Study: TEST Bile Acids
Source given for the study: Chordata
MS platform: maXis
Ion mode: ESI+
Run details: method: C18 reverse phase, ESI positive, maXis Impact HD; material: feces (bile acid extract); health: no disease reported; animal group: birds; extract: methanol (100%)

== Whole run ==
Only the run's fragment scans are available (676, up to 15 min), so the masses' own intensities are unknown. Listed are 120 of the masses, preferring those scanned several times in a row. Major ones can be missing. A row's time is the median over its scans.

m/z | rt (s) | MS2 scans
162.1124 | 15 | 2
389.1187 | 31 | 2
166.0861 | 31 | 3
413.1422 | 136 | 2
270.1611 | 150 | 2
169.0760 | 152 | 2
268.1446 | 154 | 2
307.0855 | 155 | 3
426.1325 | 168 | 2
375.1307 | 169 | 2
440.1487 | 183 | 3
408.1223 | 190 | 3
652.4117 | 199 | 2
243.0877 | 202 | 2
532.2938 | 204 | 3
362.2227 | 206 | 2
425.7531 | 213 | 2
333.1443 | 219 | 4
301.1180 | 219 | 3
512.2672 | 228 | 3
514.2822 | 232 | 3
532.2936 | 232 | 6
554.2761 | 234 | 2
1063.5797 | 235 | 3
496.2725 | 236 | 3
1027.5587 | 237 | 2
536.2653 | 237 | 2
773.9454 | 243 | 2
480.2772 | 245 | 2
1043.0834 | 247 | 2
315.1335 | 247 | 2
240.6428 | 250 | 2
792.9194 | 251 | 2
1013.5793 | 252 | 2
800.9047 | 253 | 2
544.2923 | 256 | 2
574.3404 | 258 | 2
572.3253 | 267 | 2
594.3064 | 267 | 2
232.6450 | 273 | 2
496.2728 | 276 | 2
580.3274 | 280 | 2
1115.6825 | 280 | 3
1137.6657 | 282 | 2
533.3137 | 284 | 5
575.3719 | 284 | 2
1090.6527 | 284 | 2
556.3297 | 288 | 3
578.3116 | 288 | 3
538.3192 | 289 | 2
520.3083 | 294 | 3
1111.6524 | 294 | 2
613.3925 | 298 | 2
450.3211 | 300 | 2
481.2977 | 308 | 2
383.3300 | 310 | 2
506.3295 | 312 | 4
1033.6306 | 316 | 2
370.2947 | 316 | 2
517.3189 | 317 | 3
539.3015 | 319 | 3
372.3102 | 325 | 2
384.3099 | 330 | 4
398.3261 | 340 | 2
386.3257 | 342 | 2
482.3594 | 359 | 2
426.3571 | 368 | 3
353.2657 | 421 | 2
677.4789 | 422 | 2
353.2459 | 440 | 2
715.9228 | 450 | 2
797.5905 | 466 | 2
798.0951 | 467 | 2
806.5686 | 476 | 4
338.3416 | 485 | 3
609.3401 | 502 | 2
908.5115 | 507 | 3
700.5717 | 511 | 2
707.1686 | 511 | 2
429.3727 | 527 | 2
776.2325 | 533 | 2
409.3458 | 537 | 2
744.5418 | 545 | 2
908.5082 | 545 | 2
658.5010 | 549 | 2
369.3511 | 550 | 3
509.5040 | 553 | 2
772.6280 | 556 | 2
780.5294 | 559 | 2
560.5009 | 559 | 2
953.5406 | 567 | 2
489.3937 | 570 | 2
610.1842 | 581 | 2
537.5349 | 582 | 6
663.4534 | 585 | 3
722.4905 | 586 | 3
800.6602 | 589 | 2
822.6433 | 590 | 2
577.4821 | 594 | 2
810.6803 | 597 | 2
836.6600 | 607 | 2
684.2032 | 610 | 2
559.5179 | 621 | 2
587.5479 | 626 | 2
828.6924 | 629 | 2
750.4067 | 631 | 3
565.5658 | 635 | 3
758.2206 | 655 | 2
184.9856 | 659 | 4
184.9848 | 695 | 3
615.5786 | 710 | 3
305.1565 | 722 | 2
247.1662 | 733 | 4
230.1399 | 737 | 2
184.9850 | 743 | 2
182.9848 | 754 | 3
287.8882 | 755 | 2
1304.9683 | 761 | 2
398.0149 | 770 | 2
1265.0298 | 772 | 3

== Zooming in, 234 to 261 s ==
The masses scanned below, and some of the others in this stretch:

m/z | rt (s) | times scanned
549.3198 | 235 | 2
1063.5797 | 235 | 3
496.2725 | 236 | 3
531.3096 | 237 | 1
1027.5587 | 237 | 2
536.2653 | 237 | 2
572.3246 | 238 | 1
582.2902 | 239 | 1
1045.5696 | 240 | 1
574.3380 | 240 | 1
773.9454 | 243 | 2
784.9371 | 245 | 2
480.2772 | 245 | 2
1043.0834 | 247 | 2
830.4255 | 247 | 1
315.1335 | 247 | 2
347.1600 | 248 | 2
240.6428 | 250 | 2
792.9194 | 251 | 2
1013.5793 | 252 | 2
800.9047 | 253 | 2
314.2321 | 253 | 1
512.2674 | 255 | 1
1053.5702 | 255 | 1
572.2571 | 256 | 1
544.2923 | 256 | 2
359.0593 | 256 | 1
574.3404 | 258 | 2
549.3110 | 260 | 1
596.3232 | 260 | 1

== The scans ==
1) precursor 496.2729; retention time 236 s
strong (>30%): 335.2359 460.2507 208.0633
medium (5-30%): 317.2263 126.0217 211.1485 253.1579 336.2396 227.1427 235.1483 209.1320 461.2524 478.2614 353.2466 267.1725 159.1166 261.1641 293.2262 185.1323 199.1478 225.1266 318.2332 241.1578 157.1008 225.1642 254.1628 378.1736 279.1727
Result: The ion is C26H42NO6S+. Likely class: Steroids and steroid derivatives. May be an in-source fragment.
Annotated peaks: 126.0217 C2H8NO3S+; 157.1008 C12H13+; 159.1166 C12H15+; 185.1323 C14H17+; 199.1478 C15H19+; 208.0633 C7H14NO4S+; 209.1320 C16H17+; 211.1485 C16H19+; 225.1266 C16H17O+; 225.1642 C17H21+; 227.1427 C16H19O+; 235.1483 C18H19+; 241.1578 C17H21O+; 253.1579 C18H21O+; 261.1641 C20H21+; 293.2262 C22H29+; 317.2263 C24H29+; 335.2359 C24H31O+; 353.2466 C24H33O2+; 378.1736 C20H28NO4S+; 460.2507 C26H38NO4S+ (2 H2O lost); 478.2614 C26H40NO5S+ (H2O lost)

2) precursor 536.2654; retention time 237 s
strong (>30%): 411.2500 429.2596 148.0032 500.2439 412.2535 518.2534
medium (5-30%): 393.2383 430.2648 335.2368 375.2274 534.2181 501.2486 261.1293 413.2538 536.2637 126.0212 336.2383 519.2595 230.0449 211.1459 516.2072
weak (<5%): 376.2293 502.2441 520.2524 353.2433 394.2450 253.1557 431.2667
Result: Level 3: C26H43NO7S | [M+Na]+ | CC(CCC(=O)NCCS(=O)(=O)O)C1CCC2C3C(O)CC4CC(=O)CCC4(C)C3CC(O)C12C or isomer.
Annotated peaks: 126.0212 C2H8NO3S+; 253.1557 C16H22NaO+; 353.2433 C22H34NaO2+; 411.2500 C24H36NaO4+; 518.2534 C26H41NNaO6S+ (H2O lost); 536.2637 C26H43NNaO7S+ (precursor)

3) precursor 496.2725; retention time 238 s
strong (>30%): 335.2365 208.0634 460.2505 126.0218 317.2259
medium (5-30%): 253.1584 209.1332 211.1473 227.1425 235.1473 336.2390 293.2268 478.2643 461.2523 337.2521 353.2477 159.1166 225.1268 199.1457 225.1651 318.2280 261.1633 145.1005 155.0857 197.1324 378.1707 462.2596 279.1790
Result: Elutes with scan 2, and the two masses fit one molecule, C26H43NO7S, as [M+Na]+ there and [M+H-H2O]+ here. So this ion is probably C26H42NO6S+.
Annotated peaks: 126.0218 C2H8NO3S+; 145.1005 C11H13+; 155.0857 C12H11+; 159.1166 C12H15+; 197.1324 C15H17+; 208.0634 C7H14NO4S+; 211.1473 C16H19+; 225.1268 C16H17O+; 227.1425 C16H19O+; 235.1473 C18H19+; 253.1584 C18H21O+; 261.1633 C20H21+; 279.1790 C13H27O6+; 293.2268 C22H29+; 317.2259 C24H29+; 335.2365 C24H31O+; 337.2521 C24H33O+; 353.2477 C24H33O2+; 460.2505 C26H38NO4S+ (2 H2O lost)

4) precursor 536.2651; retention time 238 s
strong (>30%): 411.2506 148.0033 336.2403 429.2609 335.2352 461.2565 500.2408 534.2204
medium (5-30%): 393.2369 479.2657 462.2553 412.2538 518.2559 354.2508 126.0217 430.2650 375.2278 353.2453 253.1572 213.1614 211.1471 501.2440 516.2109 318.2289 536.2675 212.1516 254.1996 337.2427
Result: C26H43NNaO7S+; most likely C26H43NO7S as [M+Na]+. No structure assigned. Likely class: Steroids and steroid derivatives.
Annotated peaks: 126.0217 C2H8NO3S+; 211.1471 C16H19+; 353.2453 C22H34NaO2+; 411.2506 C24H36NaO4+; 429.2609 C24H38NaO5+; 461.2565 C23H41O7S+ (C3H2NNa lost); 479.2657 C24H42NNaO5S+•; 518.2559 C26H41NNaO6S+ (H2O lost); 536.2675 C26H43NNaO7S+ (precursor)
Possible structures for C26H43NO7S [M+Na]+ (probability): 7-oxo-taurodeoxycholate, CC(CCC(=O)NCCS(=O)(=O)O)C1CCC2C3C(=O)CC4CC(O)CCC4(C)C3CC(O)C12C 26%; other 74%

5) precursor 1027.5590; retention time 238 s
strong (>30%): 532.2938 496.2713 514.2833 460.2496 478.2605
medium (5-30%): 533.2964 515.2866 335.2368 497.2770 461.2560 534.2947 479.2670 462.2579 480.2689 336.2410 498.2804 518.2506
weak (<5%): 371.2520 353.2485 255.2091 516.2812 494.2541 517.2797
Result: Elutes with scan 2, and the two masses fit one molecule, C26H43NO7S, as [M+Na]+ there and [2M+H]+ here. The ion is then C52H87N2O14S2+.
Annotated peaks: 460.2496 C26H38NO4S+; 461.2560 C23H41O7S+; 480.2689 C36H34N+; 518.2506 C35H36NOS+

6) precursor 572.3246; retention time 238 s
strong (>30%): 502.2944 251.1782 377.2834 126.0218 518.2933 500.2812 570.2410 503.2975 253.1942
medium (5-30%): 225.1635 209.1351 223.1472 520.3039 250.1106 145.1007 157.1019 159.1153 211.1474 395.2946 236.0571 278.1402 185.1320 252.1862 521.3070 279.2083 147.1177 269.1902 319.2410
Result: The ion is C29H50NO8S+. Likely class: Steroids and steroid derivatives. A better scan would help confirm this.
Annotated peaks: 126.0218 C2H8NO3S+; 145.1007 C11H13+; 157.1019 C12H13+; 185.1320 C14H17+; 209.1351 C13H21S+; 211.1474 C16H19+; 223.1472 C17H19+; 225.1635 C17H21+; 250.1106 C10H20NO4S+; 251.1782 C19H23+; 252.1862 C19H24+•; 253.1942 C19H25+; 269.1902 C19H25O+; 377.2834 C27H37O+; 395.2946 C27H39O2+; 500.2812 C29H42NO4S+; 502.2944 C26H46O7S+•; 518.2933 C29H44NO5S+ (3 H2O lost)

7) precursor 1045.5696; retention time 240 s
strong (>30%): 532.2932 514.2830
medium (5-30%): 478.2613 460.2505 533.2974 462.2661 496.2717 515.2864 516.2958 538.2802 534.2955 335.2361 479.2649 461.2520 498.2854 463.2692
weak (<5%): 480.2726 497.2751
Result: The ion is C52H89N2O15S2+. This ion alone may not settle the call.

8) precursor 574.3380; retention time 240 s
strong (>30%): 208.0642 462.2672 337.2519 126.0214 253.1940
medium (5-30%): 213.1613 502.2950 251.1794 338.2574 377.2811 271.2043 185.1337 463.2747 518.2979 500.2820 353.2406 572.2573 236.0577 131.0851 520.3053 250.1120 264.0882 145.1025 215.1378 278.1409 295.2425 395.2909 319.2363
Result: C29H52NO8S+; most likely C29H51NO8S as [M+H]+. No structure assigned. A better scan would help confirm this.
Annotated peaks: 126.0214 C2H8NO3S+; 131.0851 C10H11+; 208.0642 C7H14NO4S+; 236.0577 C8H14NO5S+; 251.1794 C19H23+; 253.1940 C19H25+; 271.2043 C19H27O+; 278.1409 C12H24NO4S+; 295.2425 C22H31+; 462.2672 C26H40NO4S+; 463.2747 C26H41NO4S+•; 502.2950 C26H46O7S+•

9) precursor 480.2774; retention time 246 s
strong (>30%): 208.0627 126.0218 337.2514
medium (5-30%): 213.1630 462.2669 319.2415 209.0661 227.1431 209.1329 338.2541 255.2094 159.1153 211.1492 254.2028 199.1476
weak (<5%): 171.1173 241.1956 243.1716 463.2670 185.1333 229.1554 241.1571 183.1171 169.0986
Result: The ion is C26H42NO5S+. Likely class: Steroids and steroid derivatives.
Annotated peaks: 126.0218 C2H8NO3S+; 171.1173 C13H15+; 199.1476 C15H19+; 208.0627 C7H14NO4S+; 209.1329 C16H17+; 213.1630 C16H21+; 227.1431 C16H19O+; 255.2094 C19H27+; 319.2415 C24H31+; 337.2514 C24H33O+; 462.2669 C26H40NO4S+ (H2O lost)

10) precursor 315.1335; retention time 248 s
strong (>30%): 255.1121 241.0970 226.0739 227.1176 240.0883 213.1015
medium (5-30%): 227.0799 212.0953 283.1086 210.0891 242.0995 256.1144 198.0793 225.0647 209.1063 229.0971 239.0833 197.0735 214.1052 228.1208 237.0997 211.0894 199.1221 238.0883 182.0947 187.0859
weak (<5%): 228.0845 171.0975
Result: C17H19N2O4+; most likely C17H18N2O4 as [M+H]+. No structure assigned.
Annotated peaks: 187.0859 C11H11N2O+; 198.0793 C12H10N2O+•; 199.1221 C13H15N2+; 209.1063 C14H13N2+; 210.0891 C11H14O4+•; 213.1015 C13H13N2O+; 225.0647 C13H9N2O2+ (C4H10O2 lost); 226.0739 C13H10N2O2+•; 227.1176 C14H15N2O+ (C3H4O3 lost); 229.0971 C13H13N2O2+ (C4H6O2 lost); 240.0883 C14H12N2O2+•; 241.0970 C14H13N2O2+ (C3H6O2 lost); 255.1121 C15H15N2O2+ (C2H4O2 lost)

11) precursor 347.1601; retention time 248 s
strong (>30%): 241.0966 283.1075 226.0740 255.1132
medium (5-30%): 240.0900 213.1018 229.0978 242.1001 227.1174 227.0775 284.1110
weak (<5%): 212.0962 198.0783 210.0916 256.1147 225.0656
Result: C18H23N2O5+; most likely C18H22N2O5 as [M+H]+. No structure assigned.
Annotated peaks: 213.1018 C13H13N2O+; 226.0740 C13H10N2O2+•; 227.1174 C14H15N2O+; 241.0966 C14H13N2O2+; 255.1132 C15H15N2O2+ (C3H8O3 lost); 283.1075 C16H15N2O3+

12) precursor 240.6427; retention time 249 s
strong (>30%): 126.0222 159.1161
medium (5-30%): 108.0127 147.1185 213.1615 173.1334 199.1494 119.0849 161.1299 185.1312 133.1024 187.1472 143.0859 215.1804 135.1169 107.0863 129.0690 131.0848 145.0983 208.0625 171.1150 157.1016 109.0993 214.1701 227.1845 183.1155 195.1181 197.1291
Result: Unassigned.

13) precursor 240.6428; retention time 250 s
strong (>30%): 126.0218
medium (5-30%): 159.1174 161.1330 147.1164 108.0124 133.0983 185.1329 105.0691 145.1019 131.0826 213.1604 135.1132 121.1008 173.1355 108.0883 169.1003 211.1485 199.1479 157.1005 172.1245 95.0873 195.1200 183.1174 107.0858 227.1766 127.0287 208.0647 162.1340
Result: Unassigned.

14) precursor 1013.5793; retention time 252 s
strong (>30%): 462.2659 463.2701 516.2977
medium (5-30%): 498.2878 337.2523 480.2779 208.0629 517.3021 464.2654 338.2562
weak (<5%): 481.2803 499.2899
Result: Tentative composition C52H89N2O13S2+. This ion alone may not settle the call.
Annotated peaks: 208.0629 C7H14NO4S+; 462.2659 C26H40NO4S+; 498.2878 C26H44NO6S+

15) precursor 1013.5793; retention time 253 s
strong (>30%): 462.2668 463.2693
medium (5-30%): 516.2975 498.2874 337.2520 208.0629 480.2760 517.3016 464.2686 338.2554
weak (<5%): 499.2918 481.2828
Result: Tentative composition C52H89N2O13S2+. This ion alone may not settle the call.
Annotated peaks: 208.0629 C7H14NO4S+; 462.2668 C26H40NO4S+; 498.2874 C26H44NO6S+

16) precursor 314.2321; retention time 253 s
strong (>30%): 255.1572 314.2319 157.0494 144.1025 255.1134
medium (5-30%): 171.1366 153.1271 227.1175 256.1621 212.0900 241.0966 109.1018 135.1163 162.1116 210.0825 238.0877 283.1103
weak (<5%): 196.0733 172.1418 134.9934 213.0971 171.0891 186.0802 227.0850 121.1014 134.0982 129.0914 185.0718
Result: Tentative composition C17H32NO4+.

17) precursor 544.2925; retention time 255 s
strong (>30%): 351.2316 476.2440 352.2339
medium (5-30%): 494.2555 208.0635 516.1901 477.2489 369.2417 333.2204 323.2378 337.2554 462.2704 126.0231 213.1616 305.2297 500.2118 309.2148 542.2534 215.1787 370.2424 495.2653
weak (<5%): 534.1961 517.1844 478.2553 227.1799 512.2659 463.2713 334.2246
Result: Tentative composition C27H46NO8S+.
Annotated peaks: 208.0635 C7H14NO4S+; 215.1787 C16H23+; 227.1799 C17H23+; 305.2297 C20H33S+; 333.2204 C24H29O+; 337.2554 C21H37OS+; 351.2316 C24H31O2+; 369.2417 C24H33O3+; 476.2440 C26H38NO5S+; 494.2555 C26H40NO6S+; 512.2659 C26H42NO7S+ (CH4O lost)
Possible structures for C27H42O8S [M+NH4]+ (probability): CC(CS(=O)(=O)O)OC(=O)CCC(C)C1CCC2C3C(=O)CC4CC(=O)CCC4(C)C3CC(O)C12C 10%; other 90%

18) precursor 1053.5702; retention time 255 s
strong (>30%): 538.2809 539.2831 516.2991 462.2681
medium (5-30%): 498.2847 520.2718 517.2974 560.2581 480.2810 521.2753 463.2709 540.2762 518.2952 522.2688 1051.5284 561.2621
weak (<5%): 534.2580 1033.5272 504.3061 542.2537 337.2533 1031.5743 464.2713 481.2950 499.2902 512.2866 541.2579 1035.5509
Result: The ion is C52H90N2NaO14S2+. Some main peaks are unassigned, so the spectrum may be mixed.

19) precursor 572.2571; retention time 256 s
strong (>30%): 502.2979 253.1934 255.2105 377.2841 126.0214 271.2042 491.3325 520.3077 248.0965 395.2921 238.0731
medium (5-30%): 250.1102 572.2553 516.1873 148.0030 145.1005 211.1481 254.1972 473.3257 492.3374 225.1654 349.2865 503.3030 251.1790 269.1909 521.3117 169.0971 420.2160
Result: Small ions: 169.0971 C8H13N2O2+, 145.1005 C11H13+.

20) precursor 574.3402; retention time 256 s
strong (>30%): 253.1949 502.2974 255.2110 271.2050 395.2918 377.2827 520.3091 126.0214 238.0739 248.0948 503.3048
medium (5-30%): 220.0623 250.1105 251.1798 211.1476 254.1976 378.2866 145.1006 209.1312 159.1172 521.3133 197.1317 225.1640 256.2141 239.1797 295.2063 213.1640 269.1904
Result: [M+H]+ of C29H51NO8S; probably CC(CCC(O)C(C)C(=O)NCCS(=O)(=O)O)C1CCC2C3C(O)CC4CC(O)CCC4(C)C3CC(O)C12C or a near isomer. Likely class: Steroids and steroid derivatives.
Annotated peaks: 126.0214 C2H8NO3S+; 145.1006 C11H13+; 159.1172 C12H15+; 197.1317 C15H17+; 209.1312 C16H17+; 211.1476 C16H19+; 213.1640 C16H21+; 225.1640 C17H21+; 238.0739 C8H16NO5S+; 239.1797 C18H23+; 248.0948 C10H18NO4S+; 250.1105 C10H20NO4S+; 251.1798 C19H23+; 253.1949 C19H25+; 255.2110 C19H27+; 269.1904 C19H25O+; 271.2050 C19H27O+; 295.2063 C21H27O+; 377.2827 C27H37O+; 502.2974 C29H44NO4S+; 520.3091 C29H46NO5S+ (3 H2O lost)

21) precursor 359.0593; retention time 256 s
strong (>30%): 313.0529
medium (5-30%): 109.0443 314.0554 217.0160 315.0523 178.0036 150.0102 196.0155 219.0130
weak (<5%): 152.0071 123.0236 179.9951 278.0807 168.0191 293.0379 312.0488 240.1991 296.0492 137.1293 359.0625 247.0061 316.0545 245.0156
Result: Tentative formulas, best first: C13H10F3N4O5+ 0.16. Losses from the precursor: CH2O2 to 313.0529.

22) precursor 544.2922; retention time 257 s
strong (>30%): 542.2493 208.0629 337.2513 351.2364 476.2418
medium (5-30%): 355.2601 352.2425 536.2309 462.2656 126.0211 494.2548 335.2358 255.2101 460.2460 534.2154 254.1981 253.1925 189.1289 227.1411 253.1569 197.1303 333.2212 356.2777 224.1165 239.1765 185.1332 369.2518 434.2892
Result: Not annotated.

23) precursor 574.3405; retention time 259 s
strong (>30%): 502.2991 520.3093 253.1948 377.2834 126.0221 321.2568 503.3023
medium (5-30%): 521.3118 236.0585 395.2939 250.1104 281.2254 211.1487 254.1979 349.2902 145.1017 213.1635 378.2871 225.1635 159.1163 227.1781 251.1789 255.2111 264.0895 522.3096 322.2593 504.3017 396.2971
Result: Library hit: CC(CCC(O)C(C)C(=O)NCCS(=O)(=O)O)C1CCC2C3C(O)CC4CC(O)CCC4(C)C3CC(O)C12C; C29H51NO8S; [M+H]+.
Annotated peaks: 126.0221 C2H8NO3S+; 145.1017 C11H13+; 159.1163 C12H15+; 211.1487 C16H19+; 213.1635 C16H21+; 225.1635 C17H21+; 227.1781 C17H23+; 236.0585 C8H14NO5S+; 250.1104 C10H20NO4S+; 253.1948 C19H25+; 255.2111 C19H27+; 264.0895 C10H18NO5S+; 281.2254 C21H29+; 377.2834 C27H37O+; 395.2939 C27H39O2+; 502.2991 C29H44NO4S+; 520.3093 C29H46NO5S+ (3 H2O lost); 522.3096 C25H48NO8S+ (C4H4 lost)

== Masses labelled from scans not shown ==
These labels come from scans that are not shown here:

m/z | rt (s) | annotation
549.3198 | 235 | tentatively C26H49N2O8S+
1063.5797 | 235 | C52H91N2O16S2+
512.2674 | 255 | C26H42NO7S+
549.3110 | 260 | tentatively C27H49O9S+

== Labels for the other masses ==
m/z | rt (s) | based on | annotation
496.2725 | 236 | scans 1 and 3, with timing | probably [M+H-H2O]+ of the molecule that gives 536.2653 (C26H43NO7S)
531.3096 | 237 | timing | probably [M+NH4]+ of the molecule that gives 536.2653 (C26H43NO7S)
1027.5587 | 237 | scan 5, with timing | probably [2M+H]+ of the molecule that gives 536.2653 (C26H43NO7S)
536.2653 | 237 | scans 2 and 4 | tentatively CC(CCC(=O)NCCS(=O)(=O)O)C1CCC2C3C(O)CC4CC(=O)CCC4(C)C3CC(O)C12C or an isomer, C26H43NO7S [M+Na]+
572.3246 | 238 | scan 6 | probably C29H50NO8S+
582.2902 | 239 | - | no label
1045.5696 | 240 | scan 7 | probably C52H89N2O15S2+
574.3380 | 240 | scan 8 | probably C29H51NO8S [M+H]+
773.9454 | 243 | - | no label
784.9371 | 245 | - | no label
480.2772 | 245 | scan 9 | C26H42NO5S+
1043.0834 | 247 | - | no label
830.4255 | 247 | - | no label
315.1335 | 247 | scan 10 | probably C17H18N2O4 [M+H]+
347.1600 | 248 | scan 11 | probably C18H22N2O5 [M+H]+
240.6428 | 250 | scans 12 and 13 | no label
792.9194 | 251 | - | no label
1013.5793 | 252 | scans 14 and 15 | tentatively C52H89N2O13S2+
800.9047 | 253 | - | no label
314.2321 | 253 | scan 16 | tentatively C17H32NO4+
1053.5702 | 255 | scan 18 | probably C52H90N2NaO14S2+ (the spectrum may be mixed)
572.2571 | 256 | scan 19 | no label
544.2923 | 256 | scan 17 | tentatively C27H46NO8S+
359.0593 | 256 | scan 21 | no label
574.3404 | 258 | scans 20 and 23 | likely CC(CCC(O)C(C)C(=O)NCCS(=O)(=O)O)C1CCC2C3C(O)CC4CC(O)CCC4(C)C3CC(O)C12C or an isomer, C29H51NO8S [M+H]+
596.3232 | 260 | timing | probably [M+Na]+ of the molecule that gives 574.3404 (C29H51NO8S)

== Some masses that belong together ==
- At 237 s, 4 masses probably come from one molecule, tentatively CC(CCC(=O)NCCS(=O)(=O)O)C1CCC2C3C(O)CC4CC(=O)CCC4(C)C3CC(O)C12C or an isomer (C26H43NO7S): 536.2653 [M+Na]+, 531.3096 [M+NH4]+, 496.2725 [M+H-H2O]+ and 1027.5587 [2M+H]+.
- At 258 s, 2 masses probably come from one molecule, likely CC(CCC(O)C(C)C(=O)NCCS(=O)(=O)O)C1CCC2C3C(O)CC4CC(O)CCC4(C)C3CC(O)C12C or an isomer (C29H51NO8S): 574.3404 [M+H]+ and 596.3232 [M+Na]+.